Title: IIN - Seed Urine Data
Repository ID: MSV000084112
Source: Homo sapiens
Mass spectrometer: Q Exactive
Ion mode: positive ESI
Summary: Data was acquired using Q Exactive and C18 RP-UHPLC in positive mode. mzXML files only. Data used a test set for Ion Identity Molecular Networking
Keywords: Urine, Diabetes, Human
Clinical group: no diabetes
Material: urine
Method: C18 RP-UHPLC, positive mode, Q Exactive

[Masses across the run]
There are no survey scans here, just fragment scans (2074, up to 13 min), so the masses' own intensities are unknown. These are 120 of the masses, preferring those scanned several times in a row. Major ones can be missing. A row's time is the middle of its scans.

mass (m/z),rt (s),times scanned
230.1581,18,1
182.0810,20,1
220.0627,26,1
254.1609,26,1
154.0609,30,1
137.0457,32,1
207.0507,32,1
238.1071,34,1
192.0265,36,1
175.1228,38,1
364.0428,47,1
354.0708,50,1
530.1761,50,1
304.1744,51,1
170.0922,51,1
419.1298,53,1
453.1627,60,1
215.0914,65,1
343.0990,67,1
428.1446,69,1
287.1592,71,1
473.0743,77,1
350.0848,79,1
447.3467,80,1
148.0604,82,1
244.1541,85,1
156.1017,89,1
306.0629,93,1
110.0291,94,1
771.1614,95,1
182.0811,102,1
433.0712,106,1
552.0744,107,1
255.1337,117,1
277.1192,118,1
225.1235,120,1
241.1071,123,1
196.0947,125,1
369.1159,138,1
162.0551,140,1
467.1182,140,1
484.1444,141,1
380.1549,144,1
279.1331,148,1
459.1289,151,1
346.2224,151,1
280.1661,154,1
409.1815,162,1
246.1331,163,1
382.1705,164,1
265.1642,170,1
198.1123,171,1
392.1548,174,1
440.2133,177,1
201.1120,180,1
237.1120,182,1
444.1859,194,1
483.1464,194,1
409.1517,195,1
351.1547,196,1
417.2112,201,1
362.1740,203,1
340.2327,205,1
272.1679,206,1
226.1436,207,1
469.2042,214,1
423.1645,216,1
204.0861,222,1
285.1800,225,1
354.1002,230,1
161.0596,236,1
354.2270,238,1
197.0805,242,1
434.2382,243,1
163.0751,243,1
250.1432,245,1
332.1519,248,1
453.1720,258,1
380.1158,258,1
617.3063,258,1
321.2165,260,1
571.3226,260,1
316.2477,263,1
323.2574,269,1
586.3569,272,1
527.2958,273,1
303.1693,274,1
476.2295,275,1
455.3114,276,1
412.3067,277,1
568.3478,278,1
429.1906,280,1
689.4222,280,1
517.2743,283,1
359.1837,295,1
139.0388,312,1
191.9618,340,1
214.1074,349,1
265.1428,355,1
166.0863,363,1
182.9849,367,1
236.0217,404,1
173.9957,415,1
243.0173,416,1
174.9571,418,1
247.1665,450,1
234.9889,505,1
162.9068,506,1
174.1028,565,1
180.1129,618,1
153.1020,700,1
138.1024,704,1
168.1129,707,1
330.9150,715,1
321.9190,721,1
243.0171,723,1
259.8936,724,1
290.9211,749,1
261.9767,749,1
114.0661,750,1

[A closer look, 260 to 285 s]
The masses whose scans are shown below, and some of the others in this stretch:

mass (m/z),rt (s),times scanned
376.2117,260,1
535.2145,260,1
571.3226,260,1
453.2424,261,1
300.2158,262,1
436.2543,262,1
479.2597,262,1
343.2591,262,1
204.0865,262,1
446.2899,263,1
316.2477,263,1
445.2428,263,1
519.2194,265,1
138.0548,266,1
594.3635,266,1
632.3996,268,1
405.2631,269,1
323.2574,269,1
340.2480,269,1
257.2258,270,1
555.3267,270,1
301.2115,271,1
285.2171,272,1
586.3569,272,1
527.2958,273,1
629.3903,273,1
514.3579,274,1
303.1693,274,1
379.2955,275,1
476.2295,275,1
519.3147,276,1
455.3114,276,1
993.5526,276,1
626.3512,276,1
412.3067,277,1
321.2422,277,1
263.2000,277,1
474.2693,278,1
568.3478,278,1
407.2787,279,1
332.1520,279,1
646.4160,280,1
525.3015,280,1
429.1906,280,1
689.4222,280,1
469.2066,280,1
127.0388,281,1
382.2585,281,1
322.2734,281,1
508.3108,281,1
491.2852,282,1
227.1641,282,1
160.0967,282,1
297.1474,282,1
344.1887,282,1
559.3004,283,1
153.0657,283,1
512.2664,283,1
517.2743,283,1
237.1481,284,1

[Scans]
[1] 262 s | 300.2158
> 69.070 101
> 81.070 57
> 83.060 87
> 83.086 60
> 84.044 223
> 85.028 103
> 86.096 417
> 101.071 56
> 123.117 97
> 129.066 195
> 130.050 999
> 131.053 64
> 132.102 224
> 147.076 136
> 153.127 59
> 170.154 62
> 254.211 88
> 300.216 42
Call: Tentative composition C16H30NO4+. A better scan would help confirm this. Estimated probability 0.75.
Peak formulas, by exact mass: 300.216: C16H30NO4+ precursor | 254.211: C15H28NO2+ | 170.154: C10H20NO+ | 153.127: C10H17O+ | 132.102: C6H14NO2+ | 130.050: C5H8NO3+ | 123.117: C9H15+ | 86.096: C5H12N+ | 85.028: C4H5O2+ | 84.044: C4H6NO+ | 83.086: C6H11+ | 81.070: C6H9+ | 69.070: C5H9+

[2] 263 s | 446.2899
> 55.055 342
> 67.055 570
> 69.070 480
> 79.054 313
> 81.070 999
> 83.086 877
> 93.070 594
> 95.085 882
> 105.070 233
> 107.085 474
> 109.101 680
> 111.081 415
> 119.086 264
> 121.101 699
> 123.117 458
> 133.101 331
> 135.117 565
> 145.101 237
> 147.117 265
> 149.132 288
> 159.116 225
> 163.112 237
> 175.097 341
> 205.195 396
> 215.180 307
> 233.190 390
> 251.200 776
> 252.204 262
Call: The ion is C26H40NO5+. A better scan would help confirm this. Estimated probability 0.96.
Peak formulas, by exact mass: 251.200: C16H27O2+ | 233.190: C16H25O+ | 215.180: C16H23+ | 205.195: C15H25+ | 175.097: C8H15O4+ | 163.112: C11H15O+ | 159.116: C12H15+ | 149.132: C11H17+ | 147.117: C11H15+ | 145.101: C11H13+ | 135.117: C10H15+ | 133.101: C10H13+ | 123.117: C9H15+ | 121.101: C9H13+ | 119.086: C9H11+ | 111.081: C7H11O+ | 109.101: C8H13+ | 107.085: C8H11+ | 105.070: C8H9+ | 95.085: C7H11+ | 93.070: C7H9+ | 83.086: C6H11+ | 81.070: C6H9+ | 79.054: C6H7+ | 69.070: C5H9+ | 67.055: C5H7+ | 55.055: C4H7+

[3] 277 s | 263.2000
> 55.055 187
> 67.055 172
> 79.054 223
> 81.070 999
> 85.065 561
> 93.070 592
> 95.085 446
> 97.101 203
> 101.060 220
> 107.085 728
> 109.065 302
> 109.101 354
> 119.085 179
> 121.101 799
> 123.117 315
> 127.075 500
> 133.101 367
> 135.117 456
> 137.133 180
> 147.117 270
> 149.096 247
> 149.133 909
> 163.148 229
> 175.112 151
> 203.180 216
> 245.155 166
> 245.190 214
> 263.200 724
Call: The ion is C17H27O2+. Estimated probability 1.00.
Peak formulas, by exact mass: 263.200: C17H27O2+ precursor | 245.190: C17H25O+ | 203.180: C15H23+ | 175.112: C12H15O+ | 163.148: C12H19+ | 149.133: C11H17+ | 149.096: C10H13O+ | 147.117: C11H15+ | 137.133: C10H17+ | 135.117: C10H15+ | 133.101: C10H13+ | 127.075: C7H11O2+ | 123.117: C9H15+ | 121.101: C9H13+ | 119.085: C9H11+ | 109.101: C8H13+ | 109.065: C7H9O+ | 107.085: C8H11+ | 101.060: C5H9O2+ | 97.101: C7H13+ | 95.085: C7H11+ | 93.070: C7H9+ | 85.065: C5H9O+ | 81.070: C6H9+ | 79.054: C6H7+ | 67.055: C5H7+ | 55.055: C4H7+

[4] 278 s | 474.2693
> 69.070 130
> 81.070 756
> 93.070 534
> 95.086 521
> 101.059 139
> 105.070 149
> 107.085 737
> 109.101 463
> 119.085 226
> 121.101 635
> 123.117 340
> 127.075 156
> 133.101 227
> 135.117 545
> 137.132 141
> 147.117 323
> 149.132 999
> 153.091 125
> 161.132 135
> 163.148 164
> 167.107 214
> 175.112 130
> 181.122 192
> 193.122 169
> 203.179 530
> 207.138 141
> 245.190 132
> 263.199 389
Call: Ion C23H40NO9+, likely [M+NH4]+ of C23H36O9; structure open. Estimated probability 0.95.
Peak formulas, by exact mass: 263.199: C17H27O2+ | 245.190: C17H25O+ | 207.138: C13H19O2+ | 203.179: C15H23+ | 193.122: C12H17O2+ | 181.122: C11H17O2+ | 175.112: C12H15O+ | 167.107: C10H15O2+ | 163.148: C12H19+ | 161.132: C12H17+ | 153.091: C9H13O2+ | 149.132: C11H17+ | 147.117: C11H15+ | 137.132: C10H17+ | 135.117: C10H15+ | 133.101: C10H13+ | 127.075: C7H11O2+ | 123.117: C9H15+ | 121.101: C9H13+ | 119.085: C9H11+ | 109.101: C8H13+ | 107.085: C8H11+ | 105.070: C8H9+ | 101.059: C5H9O2+ | 95.086: C7H11+ | 93.070: C7H9+ | 81.070: C6H9+ | 69.070: C5H9+

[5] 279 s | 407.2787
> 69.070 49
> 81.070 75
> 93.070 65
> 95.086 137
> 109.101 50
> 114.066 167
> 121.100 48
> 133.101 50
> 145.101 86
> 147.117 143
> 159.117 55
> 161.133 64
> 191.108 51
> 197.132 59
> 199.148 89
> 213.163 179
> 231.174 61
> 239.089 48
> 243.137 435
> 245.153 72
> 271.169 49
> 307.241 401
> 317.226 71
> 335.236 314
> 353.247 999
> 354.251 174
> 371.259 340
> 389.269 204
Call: Level 3: C24H38O5 | [M+H]+ | 3-alpha-7-beta-12-keto or isomer | CC(CCC(=O)O)C1CCC2C3C(O)CC4CC(O)CCC4(C)C3CC(=O)C12C.
Peak formulas, by exact mass: 389.269: C24H37O4+ | 371.259: C24H35O3+ | 353.247: C24H33O2+ | 335.236: C24H31O+ | 317.226: C24H29+ | 307.241: C23H31+ | 245.153: C16H21O2+ | 231.174: C16H23O+ | 213.163: C16H21+ | 199.148: C15H19+ | 197.132: C15H17+ | 161.133: C12H17+ | 159.117: C12H15+ | 147.117: C11H15+ | 145.101: C11H13+ | 133.101: C10H13+ | 121.100: C9H13+ | 109.101: C8H13+ | 95.086: C7H11+ | 93.070: C7H9+ | 81.070: C6H9+

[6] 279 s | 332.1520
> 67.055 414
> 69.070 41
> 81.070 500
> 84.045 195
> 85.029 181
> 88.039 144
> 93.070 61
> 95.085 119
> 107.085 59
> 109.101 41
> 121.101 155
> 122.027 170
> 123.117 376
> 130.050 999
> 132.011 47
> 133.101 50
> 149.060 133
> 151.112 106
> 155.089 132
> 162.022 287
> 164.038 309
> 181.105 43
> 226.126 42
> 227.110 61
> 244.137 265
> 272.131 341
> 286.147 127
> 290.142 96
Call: Ion C15H26NO5S+, likely [M+H]+ of C15H25NO5S; structure open. Estimated probability 0.95.
Peak formulas, by exact mass: 290.142: C13H24NO4S+ | 286.147: C14H24NO3S+ | 272.131: C13H22NO3S+ | 244.137: C12H22NO2S+ | 227.110: C12H19O2S+ | 226.126: C12H20NOS+ | 181.105: C11H17S+ | 164.038: C5H10NO3S+ | 162.022: C5H8NO3S+ | 155.089: C9H15S+ | 151.112: C10H15O+ | 149.060: C9H9O2+ | 133.101: C10H13+ | 132.011: C4H6NO2S+ | 130.050: C5H8NO3+ | 123.117: C9H15+ | 122.027: C3H8NO2S+ | 121.101: C9H13+ | 109.101: C8H13+ | 107.085: C8H11+ | 95.085: C7H11+ | 93.070: C7H9+ | 88.039: C3H6NO2+ | 85.029: C4H5O2+ | 84.045: C4H6NO+ | 81.070: C6H9+ | 69.070: C5H9+ | 67.055: C5H7+

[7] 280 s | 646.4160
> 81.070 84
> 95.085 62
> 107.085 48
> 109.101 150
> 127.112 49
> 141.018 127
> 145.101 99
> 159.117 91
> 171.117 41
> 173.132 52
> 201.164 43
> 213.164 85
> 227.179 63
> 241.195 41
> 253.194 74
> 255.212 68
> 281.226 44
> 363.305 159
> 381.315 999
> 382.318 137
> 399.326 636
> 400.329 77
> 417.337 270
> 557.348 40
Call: Ion C33H60NO11+, likely [M+NH4]+ of C33H56O11; structure open.

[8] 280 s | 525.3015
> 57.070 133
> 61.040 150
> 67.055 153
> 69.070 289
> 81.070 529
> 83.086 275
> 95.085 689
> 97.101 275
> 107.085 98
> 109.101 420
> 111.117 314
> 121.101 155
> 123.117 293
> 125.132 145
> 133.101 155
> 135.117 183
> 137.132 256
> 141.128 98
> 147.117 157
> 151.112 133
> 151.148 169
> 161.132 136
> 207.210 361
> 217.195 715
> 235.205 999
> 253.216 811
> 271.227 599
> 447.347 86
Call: Tentative formulas, best first: C23H45N2O11+ 0.30. By mass alone: 161.132 C12H17+, 151.148 C11H19+, 151.112 C10H15O+, 147.117 C11H15+, 141.128 C9H17O+, 137.132 C10H17+, 135.117 C10H15+, 133.101 C10H13+, 125.132 C9H17+, 123.117 C9H15+, 121.101 C9H13+, 111.117 C8H15+, 109.101 C8H13+, 107.085 C8H11+, 97.101 C7H13+, 95.085 C7H11+, 83.086 C6H11+, 81.070 C6H9+, 69.070 C5H9+, 67.055 C5H7+, 57.070 C4H9+.

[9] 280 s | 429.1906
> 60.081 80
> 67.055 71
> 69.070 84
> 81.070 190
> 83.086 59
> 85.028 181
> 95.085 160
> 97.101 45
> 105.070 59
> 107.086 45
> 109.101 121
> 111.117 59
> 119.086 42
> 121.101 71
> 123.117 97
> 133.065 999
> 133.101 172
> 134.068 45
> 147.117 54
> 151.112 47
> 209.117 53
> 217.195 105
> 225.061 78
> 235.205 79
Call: Tentative composition C24H29O7+. Estimated probability 0.77.
Peak formulas, by exact mass: 217.195: C16H25+ | 209.117: C12H17O3+ | 151.112: C10H15O+ | 147.117: C11H15+ | 133.101: C10H13+ | 133.065: C9H9O+ | 123.117: C9H15+ | 121.101: C9H13+ | 119.086: C9H11+ | 111.117: C8H15+ | 109.101: C8H13+ | 107.086: C8H11+ | 105.070: C8H9+ | 97.101: C7H13+ | 95.085: C7H11+ | 85.028: C4H5O2+ | 83.086: C6H11+ | 81.070: C6H9+ | 69.070: C5H9+ | 67.055: C5H7+

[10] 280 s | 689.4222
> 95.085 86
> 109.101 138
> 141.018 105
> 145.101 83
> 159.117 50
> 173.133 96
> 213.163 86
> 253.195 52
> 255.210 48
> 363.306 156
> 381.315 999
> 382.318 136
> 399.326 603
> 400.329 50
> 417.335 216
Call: By mass alone: 173.133 C13H17+, 159.117 C12H15+, 145.101 C11H13+, 109.101 C8H13+, 95.085 C7H11+.

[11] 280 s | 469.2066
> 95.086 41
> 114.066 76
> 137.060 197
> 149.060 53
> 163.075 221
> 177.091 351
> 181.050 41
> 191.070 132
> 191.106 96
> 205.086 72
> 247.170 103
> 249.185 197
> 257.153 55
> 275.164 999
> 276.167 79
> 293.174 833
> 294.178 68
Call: Ion C23H33O10+, likely [M+H]+ of C23H32O10; structure open. Estimated probability 0.74.
Possible structures for C23H32O10 [M+H]+ (probability): 13% COc1cc(OC2OC(C(=O)O)C(O)C(O)C2O)cc2c1C(=O)OC(C)CCCCCCC2 (in silico) | 87% other
Peak formulas, by exact mass: 293.174: C17H25O4+ | 275.164: C17H23O3+ | 257.153: C17H21O2+ | 249.185: C16H25O2+ | 247.170: C16H23O2+ | 205.086: C12H13O3+ | 191.106: C12H15O2+ | 191.070: C11H11O3+ | 181.050: C9H9O4+ | 177.091: C11H13O2+ | 163.075: C10H11O2+ | 149.060: C9H9O2+ | 137.060: C8H9O2+ | 95.086: C7H11+

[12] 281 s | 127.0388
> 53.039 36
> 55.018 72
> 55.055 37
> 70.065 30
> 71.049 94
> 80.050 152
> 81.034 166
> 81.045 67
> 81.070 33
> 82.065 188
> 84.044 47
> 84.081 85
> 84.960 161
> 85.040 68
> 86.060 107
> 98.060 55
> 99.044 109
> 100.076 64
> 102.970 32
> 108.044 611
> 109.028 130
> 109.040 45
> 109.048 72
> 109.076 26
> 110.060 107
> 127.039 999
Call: Precursor loses H2O to 109.028, CO to 99.044, CH2O2 to 81.034. By mass alone: 109.028 C6H5O2+, 99.044 C5H7O2+, 85.040 C3H5N2O+, 81.045 C4H5N2+, 81.034 C5H5O+, 71.049 C4H7O+, 55.055 C4H7+, 55.018 C3H3O+, 53.039 C4H5+.

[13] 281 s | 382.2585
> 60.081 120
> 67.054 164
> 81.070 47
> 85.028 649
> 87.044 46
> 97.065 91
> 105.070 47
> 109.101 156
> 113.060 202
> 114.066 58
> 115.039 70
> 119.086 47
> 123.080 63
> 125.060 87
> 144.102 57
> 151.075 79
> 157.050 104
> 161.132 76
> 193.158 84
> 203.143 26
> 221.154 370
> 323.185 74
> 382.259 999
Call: Level 3: CAR 14:3;O | C21H35NO5 | [M+H]+.
Peak formulas, by exact mass: 382.259: C21H36NO5+ precursor | 323.185: C18H27O5+ | 221.154: C14H21O2+ | 203.143: C14H19O+ | 193.158: C13H21O+ | 161.132: C12H17+ | 157.050: C7H9O4+ | 151.075: C9H11O2+ | 144.102: C7H14NO2+ | 125.060: C7H9O2+ | 123.080: C8H11O+ | 119.086: C9H11+ | 115.039: C5H7O3+ | 113.060: C6H9O2+ | 109.101: C8H13+ | 105.070: C8H9+ | 97.065: C6H9O+ | 87.044: C4H7O2+ | 85.028: C4H5O2+ | 81.070: C6H9+ | 67.054: C5H7+ | 60.081: C3H10N+

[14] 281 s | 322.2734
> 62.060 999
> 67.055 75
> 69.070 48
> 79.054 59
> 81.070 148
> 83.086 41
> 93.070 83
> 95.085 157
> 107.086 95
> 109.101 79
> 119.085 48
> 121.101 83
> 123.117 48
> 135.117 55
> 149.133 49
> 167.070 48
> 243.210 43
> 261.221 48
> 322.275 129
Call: Tentatively the lipid NAE 18:3 (C20H35NO2, [M+H]+). Estimated probability 0.97.
Peak formulas, by exact mass: 322.275: C20H36NO2+ precursor | 261.221: C18H29O+ | 243.210: C18H27+ | 149.133: C11H17+ | 135.117: C10H15+ | 123.117: C9H15+ | 121.101: C9H13+ | 119.085: C9H11+ | 109.101: C8H13+ | 107.086: C8H11+ | 95.085: C7H11+ | 93.070: C7H9+ | 83.086: C6H11+ | 81.070: C6H9+ | 79.054: C6H7+ | 69.070: C5H9+ | 67.055: C5H7+ | 62.060: C2H8NO+

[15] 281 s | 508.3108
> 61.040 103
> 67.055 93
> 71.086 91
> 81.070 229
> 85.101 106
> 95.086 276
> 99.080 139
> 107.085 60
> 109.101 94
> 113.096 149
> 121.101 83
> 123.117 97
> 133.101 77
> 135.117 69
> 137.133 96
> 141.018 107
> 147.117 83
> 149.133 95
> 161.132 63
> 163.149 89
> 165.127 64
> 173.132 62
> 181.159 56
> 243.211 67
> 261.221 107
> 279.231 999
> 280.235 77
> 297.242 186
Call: Ion C24H46NO10+, likely [M+NH4]+ of C24H42O10; structure open. Estimated probability 0.85. Class: Fatty Acyls. A better scan would help confirm this.
Possible structures for C24H42O10 [M+NH4]+ (probability): 9% 12-Hydroxy-13-O-glucuronoside-octadec-9Z-enoate, CCCCCC(O)C(CC=CCCCCCCCC(=O)O)OC1OC(C(=O)O)C(O)C(O)C1O | 9% 12-O-Glucuronoside-13-hydroxyoctadec-9Z-enoate, CCCCCC(OC1OC(C(=O)O)C(O)C(O)C1O)C(O)CC=CCCCCCCCC(=O)O | 5% 9-Hydroxy-10-O-glucuronoside-12Z-octadecenoate, CCCCCC=CCC(OC1OC(C(=O)O)C(O)C(O)C1O)C(O)CCCCCCCC(=O)O | 4% 10-Hydroxy-octadec-12Z-enoate-9-glucuronide, CCCCCC=CCC(O)C(CCCCCCCC(=O)O)OC1OC(C(=O)O)C(O)C(O)C1O | 73% other
Peak formulas, by exact mass: 297.242: C18H33O3+ | 279.231: C18H31O2+ | 261.221: C18H29O+ | 243.211: C18H27+ | 181.159: C12H21O+ | 173.132: C13H17+ | 165.127: C11H17O+ | 163.149: C12H19+ | 161.132: C12H17+ | 149.133: C11H17+ | 147.117: C11H15+ | 141.018: C6H5O4+ | 137.133: C10H17+ | 135.117: C10H15+ | 133.101: C10H13+ | 123.117: C9H15+ | 121.101: C9H13+ | 113.096: C7H13O+ | 109.101: C8H13+ | 107.085: C8H11+ | 99.080: C6H11O+ | 95.086: C7H11+ | 85.101: C6H13+ | 81.070: C6H9+ | 71.086: C5H11+ | 67.055: C5H7+

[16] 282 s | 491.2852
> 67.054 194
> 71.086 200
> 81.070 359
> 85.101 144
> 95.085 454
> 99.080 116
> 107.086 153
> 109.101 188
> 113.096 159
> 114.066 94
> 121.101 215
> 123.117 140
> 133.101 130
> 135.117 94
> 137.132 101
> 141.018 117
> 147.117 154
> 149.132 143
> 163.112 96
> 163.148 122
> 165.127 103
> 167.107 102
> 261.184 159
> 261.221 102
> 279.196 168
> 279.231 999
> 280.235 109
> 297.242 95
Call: Elutes with scan 15, and the two masses fit one molecule, C24H42O10, as [M+NH4]+ there and [M+H]+ here. That would make the ion C24H43O10+.
Possible structures for C24H42O10 [M+H]+ (probability): 10% 12-Hydroxy-13-O-glucuronoside-octadec-9Z-enoate, CCCCCC(O)C(CC=CCCCCCCCC(=O)O)OC1OC(C(=O)O)C(O)C(O)C1O | 8% 12-O-Glucuronoside-13-hydroxyoctadec-9Z-enoate, CCCCCC(OC1OC(C(=O)O)C(O)C(O)C1O)C(O)CC=CCCCCCCCC(=O)O | 7% 9-Hydroxy-10-O-glucuronoside-12Z-octadecenoate, CCCCCC=CCC(OC1OC(C(=O)O)C(O)C(O)C1O)C(O)CCCCCCCC(=O)O | 3% 10-Hydroxy-octadec-12Z-enoate-9-glucuronide, CCCCCC=CCC(O)C(CCCCCCCC(=O)O)OC1OC(C(=O)O)C(O)C(O)C1O | 72% other
Peak formulas, by exact mass: 297.242: C18H33O3+ | 279.231: C18H31O2+ | 279.196: C17H27O3+ | 261.221: C18H29O+ | 261.184: C17H25O2+ | 167.107: C10H15O2+ | 165.127: C11H17O+ | 163.148: C12H19+ | 163.112: C11H15O+ | 149.132: C11H17+ | 147.117: C11H15+ | 141.018: C6H5O4+ | 137.132: C10H17+ | 135.117: C10H15+ | 133.101: C10H13+ | 123.117: C9H15+ | 121.101: C9H13+ | 113.096: C7H13O+ | 109.101: C8H13+ | 107.086: C8H11+ | 99.080: C6H11O+ | 95.085: C7H11+ | 85.101: C6H13+ | 81.070: C6H9+ | 71.086: C5H11+ | 67.054: C5H7+

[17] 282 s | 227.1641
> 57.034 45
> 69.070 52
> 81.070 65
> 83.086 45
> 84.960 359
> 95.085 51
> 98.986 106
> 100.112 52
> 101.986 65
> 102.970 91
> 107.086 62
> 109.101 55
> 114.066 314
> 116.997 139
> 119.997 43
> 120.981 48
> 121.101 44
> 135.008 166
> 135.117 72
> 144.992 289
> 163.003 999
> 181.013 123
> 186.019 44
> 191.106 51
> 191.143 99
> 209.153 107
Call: Tentative composition C13H23O3+. Possibly formed in the source. Much of the strong signal is not assigned to this ion.

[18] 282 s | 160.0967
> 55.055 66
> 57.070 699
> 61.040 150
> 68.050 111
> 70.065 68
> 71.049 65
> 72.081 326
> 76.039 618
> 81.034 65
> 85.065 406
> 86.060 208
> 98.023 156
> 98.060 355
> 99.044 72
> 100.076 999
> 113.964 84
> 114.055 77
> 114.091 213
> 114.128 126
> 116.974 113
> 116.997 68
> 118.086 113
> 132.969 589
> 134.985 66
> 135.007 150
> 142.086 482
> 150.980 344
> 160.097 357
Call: Ion C7H14NO3+, likely [M+H]+ of C7H13NO3; structure open. Estimated probability 0.99.
Possible structures for C7H13NO3 [M+H]+ (probability): 7% Gly-C5:0, CCCCC(=O)NCC(=O)O | 4% Isovalerylglycine, CC(C)CC(=O)NCC(=O)O | 3% 2-methylbutyrylglycine, CCC(C)C(=O)NCC(=O)O | 86% other
Peak formulas, by exact mass: 160.097: C7H14NO3+ precursor | 142.086: C7H12NO2+ | 118.086: C5H12NO2+ | 114.091: C6H12NO+ | 114.055: C5H8NO2+ | 100.076: C5H10NO+ | 99.044: C5H7O2+ | 98.060: C5H8NO+ | 98.023: C4H4NO2+ | 86.060: C4H8NO+ | 85.065: C5H9O+ | 81.034: C5H5O+ | 76.039: C2H6NO2+ | 72.081: C4H10N+ | 71.049: C4H7O+ | 70.065: C4H8N+ | 68.050: C4H6N+ | 57.070: C4H9+ | 55.055: C4H7+

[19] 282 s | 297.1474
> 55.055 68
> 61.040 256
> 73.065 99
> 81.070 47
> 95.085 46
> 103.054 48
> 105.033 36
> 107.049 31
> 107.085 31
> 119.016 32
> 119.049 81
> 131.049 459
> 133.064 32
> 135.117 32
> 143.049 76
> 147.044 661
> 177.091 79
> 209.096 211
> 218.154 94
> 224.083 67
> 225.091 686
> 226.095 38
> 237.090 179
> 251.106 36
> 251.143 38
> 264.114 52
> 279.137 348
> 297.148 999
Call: Tentative composition C19H21O3+. Estimated probability 0.59.
Peak formulas, by exact mass: 297.148: C19H21O3+ precursor | 279.137: C19H19O2+ | 251.143: C18H19O+ | 251.106: C17H15O2+ | 237.090: C16H13O2+ | 225.091: C15H13O2+ | 209.096: C15H13O+ | 177.091: C11H13O2+ | 147.044: C9H7O2+ | 143.049: C10H7O+ | 135.117: C10H15+ | 133.064: C9H9O+ | 131.049: C9H7O+ | 119.049: C8H7O+ | 107.085: C8H11+ | 107.049: C7H7O+ | 105.033: C7H5O+ | 103.054: C8H7+ | 95.085: C7H11+ | 81.070: C6H9+ | 73.065: C4H9O+ | 55.055: C4H7+

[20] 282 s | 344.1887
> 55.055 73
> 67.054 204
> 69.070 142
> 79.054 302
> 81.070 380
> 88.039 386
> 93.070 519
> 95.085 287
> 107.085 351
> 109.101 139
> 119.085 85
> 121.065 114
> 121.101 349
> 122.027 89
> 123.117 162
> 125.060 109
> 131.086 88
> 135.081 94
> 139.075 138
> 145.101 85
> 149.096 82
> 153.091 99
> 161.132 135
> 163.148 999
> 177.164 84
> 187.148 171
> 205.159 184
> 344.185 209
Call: Tentative composition C17H30NO4S+. Estimated probability 0.88.
Peak formulas, by exact mass: 344.185: C17H30NO4S+ precursor | 205.159: C14H21O+ | 187.148: C14H19+ | 177.164: C13H21+ | 163.148: C12H19+ | 161.132: C12H17+ | 153.091: C9H13O2+ | 149.096: C10H13O+ | 145.101: C11H13+ | 139.075: C8H11O2+ | 135.081: C9H11O+ | 131.086: C10H11+ | 125.060: C7H9O2+ | 123.117: C9H15+ | 122.027: C3H8NO2S+ | 121.101: C9H13+ | 121.065: C8H9O+ | 119.085: C9H11+ | 109.101: C8H13+ | 107.085: C8H11+ | 95.085: C7H11+ | 93.070: C7H9+ | 88.039: C3H6NO2+ | 81.070: C6H9+ | 79.054: C6H7+ | 69.070: C5H9+ | 67.054: C5H7+ | 55.055: C4H7+

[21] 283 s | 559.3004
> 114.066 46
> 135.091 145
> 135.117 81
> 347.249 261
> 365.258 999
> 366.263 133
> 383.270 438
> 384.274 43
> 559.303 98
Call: Tentative composition C30H43N2O8+. Estimated probability 0.68.
Peak formulas, by exact mass: 559.303: C30H43N2O8+ precursor | 383.270: C24H35N2O2+ | 365.258: C24H33N2O+ | 347.249: C24H31N2+ | 135.117: C10H15+ | 135.091: C8H11N2+

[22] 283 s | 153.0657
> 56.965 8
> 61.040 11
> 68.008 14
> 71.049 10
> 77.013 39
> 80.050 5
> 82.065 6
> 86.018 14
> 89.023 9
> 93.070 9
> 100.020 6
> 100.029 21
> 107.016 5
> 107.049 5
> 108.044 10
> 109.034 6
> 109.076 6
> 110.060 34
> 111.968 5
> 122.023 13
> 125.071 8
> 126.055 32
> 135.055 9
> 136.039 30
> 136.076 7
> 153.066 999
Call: [M+H]+ of C7H8N2O2, probably N1-Methyl-2-pyridone-5-carboxamide, Cn1cc(C(N)=O)ccc1=O. Estimated probability 0.86.
Possible structures for C7H8N2O2 [M+H]+ (probability): 86% N1-Methyl-2-pyridone-5-carboxamide, Cn1cc(C(N)=O)ccc1=O | 14% other
Peak formulas, by exact mass: 153.066: C7H9N2O2+ precursor | 136.039: C7H6NO2+ | 135.055: C7H7N2O+ | 126.055: C6H8NO2+ | 125.071: C6H9N2O+ | 122.023: C6H4NO2+ | 110.060: C6H8NO+ | 109.076: C6H9N2+ | 108.044: C6H6NO+ | 82.065: C5H8N+ | 80.050: C5H6N+ | 77.013: C4HN2+ | 71.049: C4H7O+

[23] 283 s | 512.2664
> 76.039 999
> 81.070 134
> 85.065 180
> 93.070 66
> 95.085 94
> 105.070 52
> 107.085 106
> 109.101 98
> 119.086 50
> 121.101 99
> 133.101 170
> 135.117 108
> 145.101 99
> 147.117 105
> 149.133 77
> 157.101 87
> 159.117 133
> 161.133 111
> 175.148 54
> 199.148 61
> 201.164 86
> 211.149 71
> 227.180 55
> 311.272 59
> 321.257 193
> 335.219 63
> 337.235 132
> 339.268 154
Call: Ion C26H42NO7S+, likely [M+H]+ of C26H41NO7S; structure open. Estimated probability 0.71. Class: Steroids and steroid derivatives.
Possible structures (probability): 27% CC(CCC(=O)NCC(=O)O)C1CCC2C3CC=C4CC(OS(=O)(=O)O)CCC4(C)C3CCC12C as [M+H]+ | 5% CC(CCC(=O)NCC(=O)O)C1CCC2C3C(O)CC4CC(OS(=O)(=O)O)CCC4(C)C3CCC12C as [M+H-H2O]+ | 68% other
Peak formulas, by exact mass: 339.268: C24H35O+ | 321.257: C24H33+ | 311.272: C23H35+ | 227.180: C17H23+ | 211.149: C16H19+ | 201.164: C15H21+ | 199.148: C15H19+ | 175.148: C13H19+ | 161.133: C12H17+ | 159.117: C12H15+ | 157.101: C12H13+ | 149.133: C11H17+ | 147.117: C11H15+ | 145.101: C11H13+ | 135.117: C10H15+ | 133.101: C10H13+ | 121.101: C9H13+ | 119.086: C9H11+ | 109.101: C8H13+ | 107.085: C8H11+ | 105.070: C8H9+ | 95.085: C7H11+ | 93.070: C7H9+ | 85.065: C5H9O+ | 81.070: C6H9+ | 76.039: C2H6NO2+

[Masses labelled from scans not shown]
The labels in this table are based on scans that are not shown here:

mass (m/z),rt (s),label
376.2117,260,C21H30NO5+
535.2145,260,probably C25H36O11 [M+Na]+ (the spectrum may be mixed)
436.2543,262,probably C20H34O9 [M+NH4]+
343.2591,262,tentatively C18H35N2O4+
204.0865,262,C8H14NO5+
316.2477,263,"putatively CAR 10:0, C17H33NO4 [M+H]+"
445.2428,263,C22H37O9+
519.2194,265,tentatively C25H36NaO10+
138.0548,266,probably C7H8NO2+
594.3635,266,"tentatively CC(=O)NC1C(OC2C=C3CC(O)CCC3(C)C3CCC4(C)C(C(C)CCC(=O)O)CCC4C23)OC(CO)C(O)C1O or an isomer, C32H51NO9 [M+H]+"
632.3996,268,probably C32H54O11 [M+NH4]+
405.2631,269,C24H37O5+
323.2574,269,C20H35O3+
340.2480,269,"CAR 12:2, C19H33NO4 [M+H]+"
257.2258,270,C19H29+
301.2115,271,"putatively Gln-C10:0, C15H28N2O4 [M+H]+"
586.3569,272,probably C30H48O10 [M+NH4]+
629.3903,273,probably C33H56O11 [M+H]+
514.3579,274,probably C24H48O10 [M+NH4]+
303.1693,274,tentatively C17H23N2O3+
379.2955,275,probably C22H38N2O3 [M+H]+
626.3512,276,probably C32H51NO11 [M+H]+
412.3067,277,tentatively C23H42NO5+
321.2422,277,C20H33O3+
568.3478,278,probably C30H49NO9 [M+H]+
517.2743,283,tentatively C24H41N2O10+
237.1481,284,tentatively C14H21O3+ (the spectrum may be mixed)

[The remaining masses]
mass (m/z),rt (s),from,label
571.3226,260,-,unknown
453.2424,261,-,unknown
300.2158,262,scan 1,tentatively C16H30NO4+
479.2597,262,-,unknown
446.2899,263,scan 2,probably C26H40NO5+
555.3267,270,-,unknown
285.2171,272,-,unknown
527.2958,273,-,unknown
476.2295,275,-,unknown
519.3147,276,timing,probably [M+Na]+ of the molecule that gives 514.3579 (C24H48O10)
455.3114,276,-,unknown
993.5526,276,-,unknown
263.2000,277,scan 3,C17H27O2+
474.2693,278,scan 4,probably C23H36O9 [M+NH4]+
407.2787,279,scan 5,"tentatively 3-alpha-7-beta-12-keto or an isomer, C24H38O5 [M+H]+"
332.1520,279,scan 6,probably C15H25NO5S [M+H]+
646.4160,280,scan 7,probably C33H56O11 [M+NH4]+
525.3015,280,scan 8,unknown
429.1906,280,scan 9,tentatively C24H29O7+
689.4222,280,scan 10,unknown
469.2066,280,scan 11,probably C23H32O10 [M+H]+
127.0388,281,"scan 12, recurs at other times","unknown (perhaps background, or a peak's tail)"
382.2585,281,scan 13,"CAR 14:3;O, C21H35NO5 [M+H]+"
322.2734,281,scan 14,"tentatively NAE 18:3, C20H35NO2 [M+H]+"
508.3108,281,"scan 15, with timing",probably [M+NH4]+ of the molecule that gives 491.2852 (C24H42O10)
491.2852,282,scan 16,probably C24H42O10 [M+H]+
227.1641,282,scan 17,tentatively C13H23O3+ (the spectrum may be mixed)
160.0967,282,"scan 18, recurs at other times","probably C7H13NO3 [M+H]+ (perhaps background, or a peak's tail)"
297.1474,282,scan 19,tentatively C19H21O3+
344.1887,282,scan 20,tentatively C17H30NO4S+
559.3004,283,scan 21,tentatively C30H43N2O8+
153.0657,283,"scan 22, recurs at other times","likely N1-Methyl-2-pyridone-5-carboxamide, C7H8N2O2 [M+H]+ (perhaps background, or a peak's tail)"
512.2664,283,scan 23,probably C26H41NO7S [M+H]+

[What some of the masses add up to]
- At 274 s, 2 masses probably come from one molecule, C24H48O10: 514.3579 [M+NH4]+ and 519.3147 [M+Na]+.
- At 282 s, 2 masses probably come from one molecule, C24H42O10: 491.2852 [M+H]+ and 508.3108 [M+NH4]+.